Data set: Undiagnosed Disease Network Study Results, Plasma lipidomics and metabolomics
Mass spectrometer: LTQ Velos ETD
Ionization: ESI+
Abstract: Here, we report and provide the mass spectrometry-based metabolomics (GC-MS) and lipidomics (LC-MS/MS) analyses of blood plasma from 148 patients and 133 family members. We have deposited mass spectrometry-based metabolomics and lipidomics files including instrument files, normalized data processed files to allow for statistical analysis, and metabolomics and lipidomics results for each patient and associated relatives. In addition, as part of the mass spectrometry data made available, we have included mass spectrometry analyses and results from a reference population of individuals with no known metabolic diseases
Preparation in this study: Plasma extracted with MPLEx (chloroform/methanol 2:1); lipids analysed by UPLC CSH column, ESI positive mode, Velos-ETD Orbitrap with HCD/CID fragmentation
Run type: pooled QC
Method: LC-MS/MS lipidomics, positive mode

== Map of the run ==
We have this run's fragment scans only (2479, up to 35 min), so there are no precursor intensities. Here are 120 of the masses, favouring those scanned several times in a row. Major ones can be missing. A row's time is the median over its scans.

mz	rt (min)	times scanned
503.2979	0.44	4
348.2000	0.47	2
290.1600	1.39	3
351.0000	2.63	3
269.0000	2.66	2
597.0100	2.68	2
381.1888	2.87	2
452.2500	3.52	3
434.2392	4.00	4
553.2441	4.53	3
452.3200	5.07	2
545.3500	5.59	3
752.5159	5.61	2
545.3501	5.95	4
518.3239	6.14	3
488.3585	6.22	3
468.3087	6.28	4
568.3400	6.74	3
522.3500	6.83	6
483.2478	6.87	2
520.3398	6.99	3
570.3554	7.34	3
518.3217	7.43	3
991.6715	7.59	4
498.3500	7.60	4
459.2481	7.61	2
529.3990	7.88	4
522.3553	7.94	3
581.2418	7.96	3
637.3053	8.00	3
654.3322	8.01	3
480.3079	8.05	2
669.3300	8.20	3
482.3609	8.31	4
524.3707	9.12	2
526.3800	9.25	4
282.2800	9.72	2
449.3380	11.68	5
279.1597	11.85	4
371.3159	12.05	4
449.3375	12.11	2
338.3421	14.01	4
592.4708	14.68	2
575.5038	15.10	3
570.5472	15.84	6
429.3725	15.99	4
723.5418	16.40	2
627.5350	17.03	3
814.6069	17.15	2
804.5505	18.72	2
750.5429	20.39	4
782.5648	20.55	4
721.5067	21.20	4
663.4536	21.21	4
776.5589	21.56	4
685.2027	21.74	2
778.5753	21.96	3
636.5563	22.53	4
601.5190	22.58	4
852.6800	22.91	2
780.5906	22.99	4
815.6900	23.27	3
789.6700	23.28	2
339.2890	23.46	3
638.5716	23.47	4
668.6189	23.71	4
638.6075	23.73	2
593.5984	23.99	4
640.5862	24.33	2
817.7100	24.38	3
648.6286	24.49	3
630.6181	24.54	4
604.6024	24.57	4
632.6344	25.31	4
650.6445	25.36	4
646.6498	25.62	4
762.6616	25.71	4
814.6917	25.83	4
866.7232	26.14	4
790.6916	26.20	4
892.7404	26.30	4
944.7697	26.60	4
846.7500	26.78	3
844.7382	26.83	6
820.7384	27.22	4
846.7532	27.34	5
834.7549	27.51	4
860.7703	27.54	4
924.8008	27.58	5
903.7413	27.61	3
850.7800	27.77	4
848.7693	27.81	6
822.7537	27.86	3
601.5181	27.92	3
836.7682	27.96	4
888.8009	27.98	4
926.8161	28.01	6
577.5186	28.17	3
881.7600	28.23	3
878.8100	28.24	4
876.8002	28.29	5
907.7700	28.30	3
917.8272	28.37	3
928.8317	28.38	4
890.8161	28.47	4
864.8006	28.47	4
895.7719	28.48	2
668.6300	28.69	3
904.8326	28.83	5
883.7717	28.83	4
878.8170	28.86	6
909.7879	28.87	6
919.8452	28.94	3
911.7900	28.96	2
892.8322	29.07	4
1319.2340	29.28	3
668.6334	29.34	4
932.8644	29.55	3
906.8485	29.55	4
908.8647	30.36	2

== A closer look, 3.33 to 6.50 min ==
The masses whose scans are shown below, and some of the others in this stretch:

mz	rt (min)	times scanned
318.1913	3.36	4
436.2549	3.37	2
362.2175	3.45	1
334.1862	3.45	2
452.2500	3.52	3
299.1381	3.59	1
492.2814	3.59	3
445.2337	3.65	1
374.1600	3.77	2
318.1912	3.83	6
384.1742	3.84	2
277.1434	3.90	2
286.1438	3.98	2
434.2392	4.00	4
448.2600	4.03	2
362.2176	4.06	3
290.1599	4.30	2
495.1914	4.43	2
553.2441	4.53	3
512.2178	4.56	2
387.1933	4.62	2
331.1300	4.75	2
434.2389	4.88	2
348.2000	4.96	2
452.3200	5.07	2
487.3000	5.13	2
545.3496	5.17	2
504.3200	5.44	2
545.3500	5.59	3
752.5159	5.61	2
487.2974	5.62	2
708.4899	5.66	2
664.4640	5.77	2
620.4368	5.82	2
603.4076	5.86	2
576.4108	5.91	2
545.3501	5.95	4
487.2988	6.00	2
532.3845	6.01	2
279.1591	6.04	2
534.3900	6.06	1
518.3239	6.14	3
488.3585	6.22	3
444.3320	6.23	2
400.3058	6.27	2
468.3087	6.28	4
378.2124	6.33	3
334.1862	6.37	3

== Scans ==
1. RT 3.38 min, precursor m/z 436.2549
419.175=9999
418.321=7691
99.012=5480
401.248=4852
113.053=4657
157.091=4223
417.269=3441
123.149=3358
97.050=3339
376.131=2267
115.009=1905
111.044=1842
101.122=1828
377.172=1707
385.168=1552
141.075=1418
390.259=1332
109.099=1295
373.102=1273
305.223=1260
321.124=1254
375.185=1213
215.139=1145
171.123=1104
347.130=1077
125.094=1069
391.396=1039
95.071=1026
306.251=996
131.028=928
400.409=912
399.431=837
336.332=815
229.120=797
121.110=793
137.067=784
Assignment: Ion formula probably C20H38NO9+. This scan alone may not settle the call.

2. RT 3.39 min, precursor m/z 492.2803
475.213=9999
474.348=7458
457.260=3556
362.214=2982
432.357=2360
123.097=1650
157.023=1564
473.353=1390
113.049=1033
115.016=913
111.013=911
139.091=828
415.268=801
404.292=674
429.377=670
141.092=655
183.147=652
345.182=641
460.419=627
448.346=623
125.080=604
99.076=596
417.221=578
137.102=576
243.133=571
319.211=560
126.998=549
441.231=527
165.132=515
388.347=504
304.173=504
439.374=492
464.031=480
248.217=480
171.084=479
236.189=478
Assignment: Ion formula C23H42NO10+; adduct and structure open. This scan alone may not settle the call.

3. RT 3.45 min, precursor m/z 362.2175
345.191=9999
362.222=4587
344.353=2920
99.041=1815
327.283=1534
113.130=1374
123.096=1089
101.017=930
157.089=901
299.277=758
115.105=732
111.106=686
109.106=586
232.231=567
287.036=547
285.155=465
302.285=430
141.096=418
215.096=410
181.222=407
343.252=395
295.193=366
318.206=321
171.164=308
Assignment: C17H32NO7+; most likely C17H28O7 as [M+NH4]+. No structure assigned. This scan alone may not settle the call. (p = 0.75).
Peaks: 362.222 = C17H32NO7+ (precursor); 345.191 = C17H29O7+

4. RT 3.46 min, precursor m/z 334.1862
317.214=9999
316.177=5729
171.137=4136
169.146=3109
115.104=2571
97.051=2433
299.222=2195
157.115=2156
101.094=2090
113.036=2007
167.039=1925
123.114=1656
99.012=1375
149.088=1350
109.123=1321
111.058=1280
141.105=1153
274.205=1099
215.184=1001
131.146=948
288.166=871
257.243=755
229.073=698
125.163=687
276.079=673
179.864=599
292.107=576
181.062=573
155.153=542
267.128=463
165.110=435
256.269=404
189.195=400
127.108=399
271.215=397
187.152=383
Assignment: Ion formula C15H28NO7+; adduct and structure open. This scan alone may not settle the call.

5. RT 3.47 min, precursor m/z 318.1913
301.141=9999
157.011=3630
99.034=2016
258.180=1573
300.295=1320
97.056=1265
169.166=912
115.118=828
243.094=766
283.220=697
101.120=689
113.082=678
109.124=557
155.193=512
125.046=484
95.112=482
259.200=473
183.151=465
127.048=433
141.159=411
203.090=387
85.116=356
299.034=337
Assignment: Ion formula C15H28NO6+; adduct and structure open. This scan alone may not settle the call. Much of the strong signal is not assigned to this ion.

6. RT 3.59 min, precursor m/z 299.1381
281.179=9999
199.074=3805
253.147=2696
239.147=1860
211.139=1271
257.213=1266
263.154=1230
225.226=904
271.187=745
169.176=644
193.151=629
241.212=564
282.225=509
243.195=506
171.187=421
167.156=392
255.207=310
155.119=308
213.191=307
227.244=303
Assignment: Ion formula probably C17H19N2O3+. This scan alone may not settle the call.

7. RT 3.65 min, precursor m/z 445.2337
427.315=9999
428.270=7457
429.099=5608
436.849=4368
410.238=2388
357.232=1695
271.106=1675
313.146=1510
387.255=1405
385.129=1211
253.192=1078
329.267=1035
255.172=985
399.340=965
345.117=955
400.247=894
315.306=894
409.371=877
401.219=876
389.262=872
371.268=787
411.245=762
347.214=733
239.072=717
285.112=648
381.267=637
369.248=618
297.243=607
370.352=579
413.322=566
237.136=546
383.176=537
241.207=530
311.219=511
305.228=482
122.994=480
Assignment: Ion formula probably C24H33N2O6+. This scan alone may not settle the call. Much of the strong signal is not assigned to this ion.

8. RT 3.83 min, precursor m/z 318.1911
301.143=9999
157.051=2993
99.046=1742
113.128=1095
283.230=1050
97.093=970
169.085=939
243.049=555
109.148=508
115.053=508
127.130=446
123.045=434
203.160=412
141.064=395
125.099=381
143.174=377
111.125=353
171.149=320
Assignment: Ion formula probably C15H28NO6+. This scan alone may not settle the call. Much of the strong signal is not assigned to this ion.

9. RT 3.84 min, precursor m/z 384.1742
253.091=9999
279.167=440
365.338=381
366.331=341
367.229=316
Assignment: C21H26N3O2S+; most likely C21H25N3O2S as [M+H]+. No structure assigned. (p = 0.76).
Peaks: 253.091 = C16H15NS+•
Structure candidates for C21H25N3O2S [M+H]+, most likely first: Quetiapine, OCCOCCN1CCN(C2=Nc3ccccc3Sc3ccccc32)CC1 (11%); not listed (89%)

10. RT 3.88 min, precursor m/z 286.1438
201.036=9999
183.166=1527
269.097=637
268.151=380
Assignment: Ion formula probably C17H20NO3+.

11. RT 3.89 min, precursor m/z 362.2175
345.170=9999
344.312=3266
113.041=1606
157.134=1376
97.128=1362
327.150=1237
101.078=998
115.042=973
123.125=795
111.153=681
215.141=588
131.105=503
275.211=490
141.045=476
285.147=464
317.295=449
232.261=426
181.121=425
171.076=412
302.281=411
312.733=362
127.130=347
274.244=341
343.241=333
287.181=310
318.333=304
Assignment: Ion formula C17H32NO7+; adduct and structure open. This scan alone may not settle the call. Much of the strong signal is not assigned to this ion.

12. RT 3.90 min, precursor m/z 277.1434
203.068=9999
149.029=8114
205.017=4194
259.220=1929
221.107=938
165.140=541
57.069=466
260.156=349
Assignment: Ion formula C16H21O4+; adduct and structure open. This scan alone may not settle the call. Much of the strong signal is not assigned to this ion.

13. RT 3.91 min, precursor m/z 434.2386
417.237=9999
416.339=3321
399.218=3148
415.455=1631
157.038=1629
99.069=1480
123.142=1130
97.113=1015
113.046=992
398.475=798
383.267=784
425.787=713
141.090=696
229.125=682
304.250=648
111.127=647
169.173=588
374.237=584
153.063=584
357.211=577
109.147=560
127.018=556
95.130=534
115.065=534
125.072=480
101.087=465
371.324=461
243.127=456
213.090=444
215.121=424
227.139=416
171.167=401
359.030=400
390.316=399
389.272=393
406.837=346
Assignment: Ion formula probably C20H36NO9+. This scan alone may not settle the call.

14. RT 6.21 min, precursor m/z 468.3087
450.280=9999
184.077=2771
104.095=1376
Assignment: Ion formula probably C22H47NO7P+. Much of the strong signal is not assigned to this ion.

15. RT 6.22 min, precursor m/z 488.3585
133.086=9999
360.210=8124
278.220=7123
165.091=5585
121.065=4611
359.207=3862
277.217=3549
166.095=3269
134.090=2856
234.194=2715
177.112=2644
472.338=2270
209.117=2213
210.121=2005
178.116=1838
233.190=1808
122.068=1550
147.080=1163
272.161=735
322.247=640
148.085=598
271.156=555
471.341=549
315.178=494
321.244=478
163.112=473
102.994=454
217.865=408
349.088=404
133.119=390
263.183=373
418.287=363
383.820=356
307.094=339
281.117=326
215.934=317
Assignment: Tentatively CC(C)(C)CC(C)(C)c1ccc(OCCOCCOCCOCCOCCOCCO)cc1 (C26H46O7, [M+NH4]+). (p = 0.64).
Peaks: 359.207 = C18H31O7+; 233.190 = C16H25O+; 209.117 = C12H17O3+; 165.091 = C10H13O2+; 163.112 = C11H15O+; 147.080 = C10H11O+; 121.065 = C8H9O+
Structure candidates for C26H46O7 [M+NH4]+, most likely first: CC(C)(C)CC(C)(C)c1ccc(OCCOCCOCCOCCOCCOCCO)cc1 (64%); not listed (36%)

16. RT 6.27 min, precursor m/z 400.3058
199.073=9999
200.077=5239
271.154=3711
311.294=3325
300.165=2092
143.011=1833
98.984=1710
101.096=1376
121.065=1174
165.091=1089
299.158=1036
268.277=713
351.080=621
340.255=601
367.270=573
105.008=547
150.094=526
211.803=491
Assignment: Ion formula probably C22H42NO5+. This scan alone may not settle the call.

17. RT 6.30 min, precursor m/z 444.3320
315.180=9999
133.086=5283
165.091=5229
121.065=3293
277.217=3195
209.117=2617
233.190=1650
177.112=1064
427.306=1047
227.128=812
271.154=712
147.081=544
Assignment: Likely CC(C)(C)CC(C)(C)c1ccc(OCCOCCOCCOCCOCCO)cc1 (C24H42O6, [M+NH4]+). (p = 0.71). Class: Benzene and substituted derivatives.
Peaks: 427.306 = C24H43O6+; 315.180 = C16H27O6+ (*c1ccc(OCCOCCOCCOCCOCCO)cc1); 271.154 = C14H23O5+; 233.190 = C16H25O+ (*CCOc1ccc(C(C)(C)CC(C)(C)C)cc1); 227.128 = C12H19O4+; 209.117 = C12H17O3+; 165.091 = C10H13O2+; 147.081 = C10H11O+; 121.065 = C8H9O+
Structure candidates for C24H42O6 [M+NH4]+, most likely first: CC(C)(C)CC(C)(C)c1ccc(OCCOCCOCCOCCOCCO)cc1 (71%); CCCCCC(C)(C)c1ccc(OCCOCCOCCOCCOCCO)cc1 (4%); not listed (25%)

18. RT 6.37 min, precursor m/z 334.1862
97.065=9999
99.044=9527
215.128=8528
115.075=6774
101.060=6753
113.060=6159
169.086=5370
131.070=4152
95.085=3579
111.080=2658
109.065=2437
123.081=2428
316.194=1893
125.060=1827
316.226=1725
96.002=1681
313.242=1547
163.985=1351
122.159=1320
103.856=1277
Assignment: C15H28NO7+; most likely C15H24O7 as [M+NH4]+. No structure assigned. This scan alone may not settle the call. (p = 0.74).
Peaks: 215.128 = C11H19O4+; 169.086 = C9H13O3+; 131.070 = C6H11O3+; 125.060 = C7H9O2+; 123.081 = C8H11O+; 115.075 = C6H11O2+; 113.060 = C6H9O2+; 111.080 = C7H11O+; 109.065 = C7H9O+; 101.060 = C5H9O2+; 99.044 = C5H7O2+; 97.065 = C6H9O+; 95.085 = C7H11+

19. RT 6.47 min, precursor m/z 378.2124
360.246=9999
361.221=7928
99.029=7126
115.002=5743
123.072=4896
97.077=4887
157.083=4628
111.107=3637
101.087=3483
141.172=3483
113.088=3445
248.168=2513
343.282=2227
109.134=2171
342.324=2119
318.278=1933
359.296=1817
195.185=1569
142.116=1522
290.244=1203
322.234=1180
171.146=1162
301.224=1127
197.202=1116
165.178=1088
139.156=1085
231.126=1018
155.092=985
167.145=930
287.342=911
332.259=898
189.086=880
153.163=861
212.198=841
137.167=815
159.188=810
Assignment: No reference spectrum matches. No confident formula. Small ions: 155.092 C6H11N4O+, 115.002 C4H3O4+, 97.077 C5H9N2+.

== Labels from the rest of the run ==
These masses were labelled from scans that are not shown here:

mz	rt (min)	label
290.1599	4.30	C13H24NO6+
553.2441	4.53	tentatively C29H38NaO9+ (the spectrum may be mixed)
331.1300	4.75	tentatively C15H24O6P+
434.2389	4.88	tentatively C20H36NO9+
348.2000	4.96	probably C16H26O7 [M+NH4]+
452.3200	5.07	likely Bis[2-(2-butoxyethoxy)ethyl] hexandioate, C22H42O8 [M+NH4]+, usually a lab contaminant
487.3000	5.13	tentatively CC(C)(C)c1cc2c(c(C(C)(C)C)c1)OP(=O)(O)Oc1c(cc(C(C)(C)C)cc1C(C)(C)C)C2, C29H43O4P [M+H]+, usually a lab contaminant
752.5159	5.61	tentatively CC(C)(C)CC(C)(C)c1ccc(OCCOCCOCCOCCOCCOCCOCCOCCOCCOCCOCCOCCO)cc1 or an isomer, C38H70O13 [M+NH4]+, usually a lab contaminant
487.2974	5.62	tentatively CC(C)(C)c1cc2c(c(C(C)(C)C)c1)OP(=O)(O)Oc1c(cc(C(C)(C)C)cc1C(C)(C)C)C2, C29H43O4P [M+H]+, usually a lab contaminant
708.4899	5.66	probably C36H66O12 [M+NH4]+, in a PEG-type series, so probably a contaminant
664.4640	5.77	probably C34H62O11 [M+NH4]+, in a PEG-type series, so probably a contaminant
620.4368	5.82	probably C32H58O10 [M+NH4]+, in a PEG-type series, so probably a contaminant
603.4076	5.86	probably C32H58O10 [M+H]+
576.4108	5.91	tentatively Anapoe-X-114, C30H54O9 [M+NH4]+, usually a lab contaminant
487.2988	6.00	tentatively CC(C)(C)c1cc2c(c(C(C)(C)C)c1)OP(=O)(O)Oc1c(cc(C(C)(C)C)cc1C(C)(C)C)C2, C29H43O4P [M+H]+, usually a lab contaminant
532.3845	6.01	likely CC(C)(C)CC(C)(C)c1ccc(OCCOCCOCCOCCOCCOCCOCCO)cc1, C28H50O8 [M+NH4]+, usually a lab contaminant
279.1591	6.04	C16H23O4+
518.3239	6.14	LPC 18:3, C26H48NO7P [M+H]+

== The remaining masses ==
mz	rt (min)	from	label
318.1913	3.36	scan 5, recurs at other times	probably C15H28NO6+ (the spectrum may be mixed) (perhaps background, or a peak's tail)
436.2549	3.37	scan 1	tentatively C20H38NO9+
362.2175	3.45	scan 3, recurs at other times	probably C17H28O7 [M+NH4]+ (perhaps background, or a peak's tail)
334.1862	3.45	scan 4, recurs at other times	probably C15H28NO7+ (perhaps background, or a peak's tail)
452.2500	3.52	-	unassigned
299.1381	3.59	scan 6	tentatively C17H19N2O3+
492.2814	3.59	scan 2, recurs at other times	probably C23H42NO10+ (perhaps background, or a peak's tail)
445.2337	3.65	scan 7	tentatively C24H33N2O6+ (the spectrum may be mixed)
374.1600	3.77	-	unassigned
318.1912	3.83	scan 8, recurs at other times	tentatively C15H28NO6+ (the spectrum may be mixed) (perhaps background, or a peak's tail)
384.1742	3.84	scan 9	probably C21H25N3O2S [M+H]+
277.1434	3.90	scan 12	probably C16H21O4+ (the spectrum may be mixed)
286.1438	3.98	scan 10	tentatively C17H20NO3+
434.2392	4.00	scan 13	tentatively C20H36NO9+
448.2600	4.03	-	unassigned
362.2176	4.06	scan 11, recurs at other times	probably C17H32NO7+ (the spectrum may be mixed) (perhaps background, or a peak's tail)
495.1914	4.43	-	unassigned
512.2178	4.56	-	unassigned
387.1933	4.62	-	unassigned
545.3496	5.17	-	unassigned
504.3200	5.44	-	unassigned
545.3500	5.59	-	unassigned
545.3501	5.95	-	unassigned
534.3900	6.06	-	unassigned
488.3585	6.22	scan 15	tentatively CC(C)(C)CC(C)(C)c1ccc(OCCOCCOCCOCCOCCOCCO)cc1, C26H46O7 [M+NH4]+, usually a lab contaminant
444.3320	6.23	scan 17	likely CC(C)(C)CC(C)(C)c1ccc(OCCOCCOCCOCCOCCO)cc1, C24H42O6 [M+NH4]+, usually a lab contaminant
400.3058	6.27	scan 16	tentatively C22H42NO5+, in a PEG-type series, so probably a contaminant
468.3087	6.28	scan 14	tentatively C22H47NO7P+ (the spectrum may be mixed)
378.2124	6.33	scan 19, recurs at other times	unassigned (perhaps background, or a peak's tail)
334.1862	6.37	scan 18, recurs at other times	probably C15H24O7 [M+NH4]+ (perhaps background, or a peak's tail)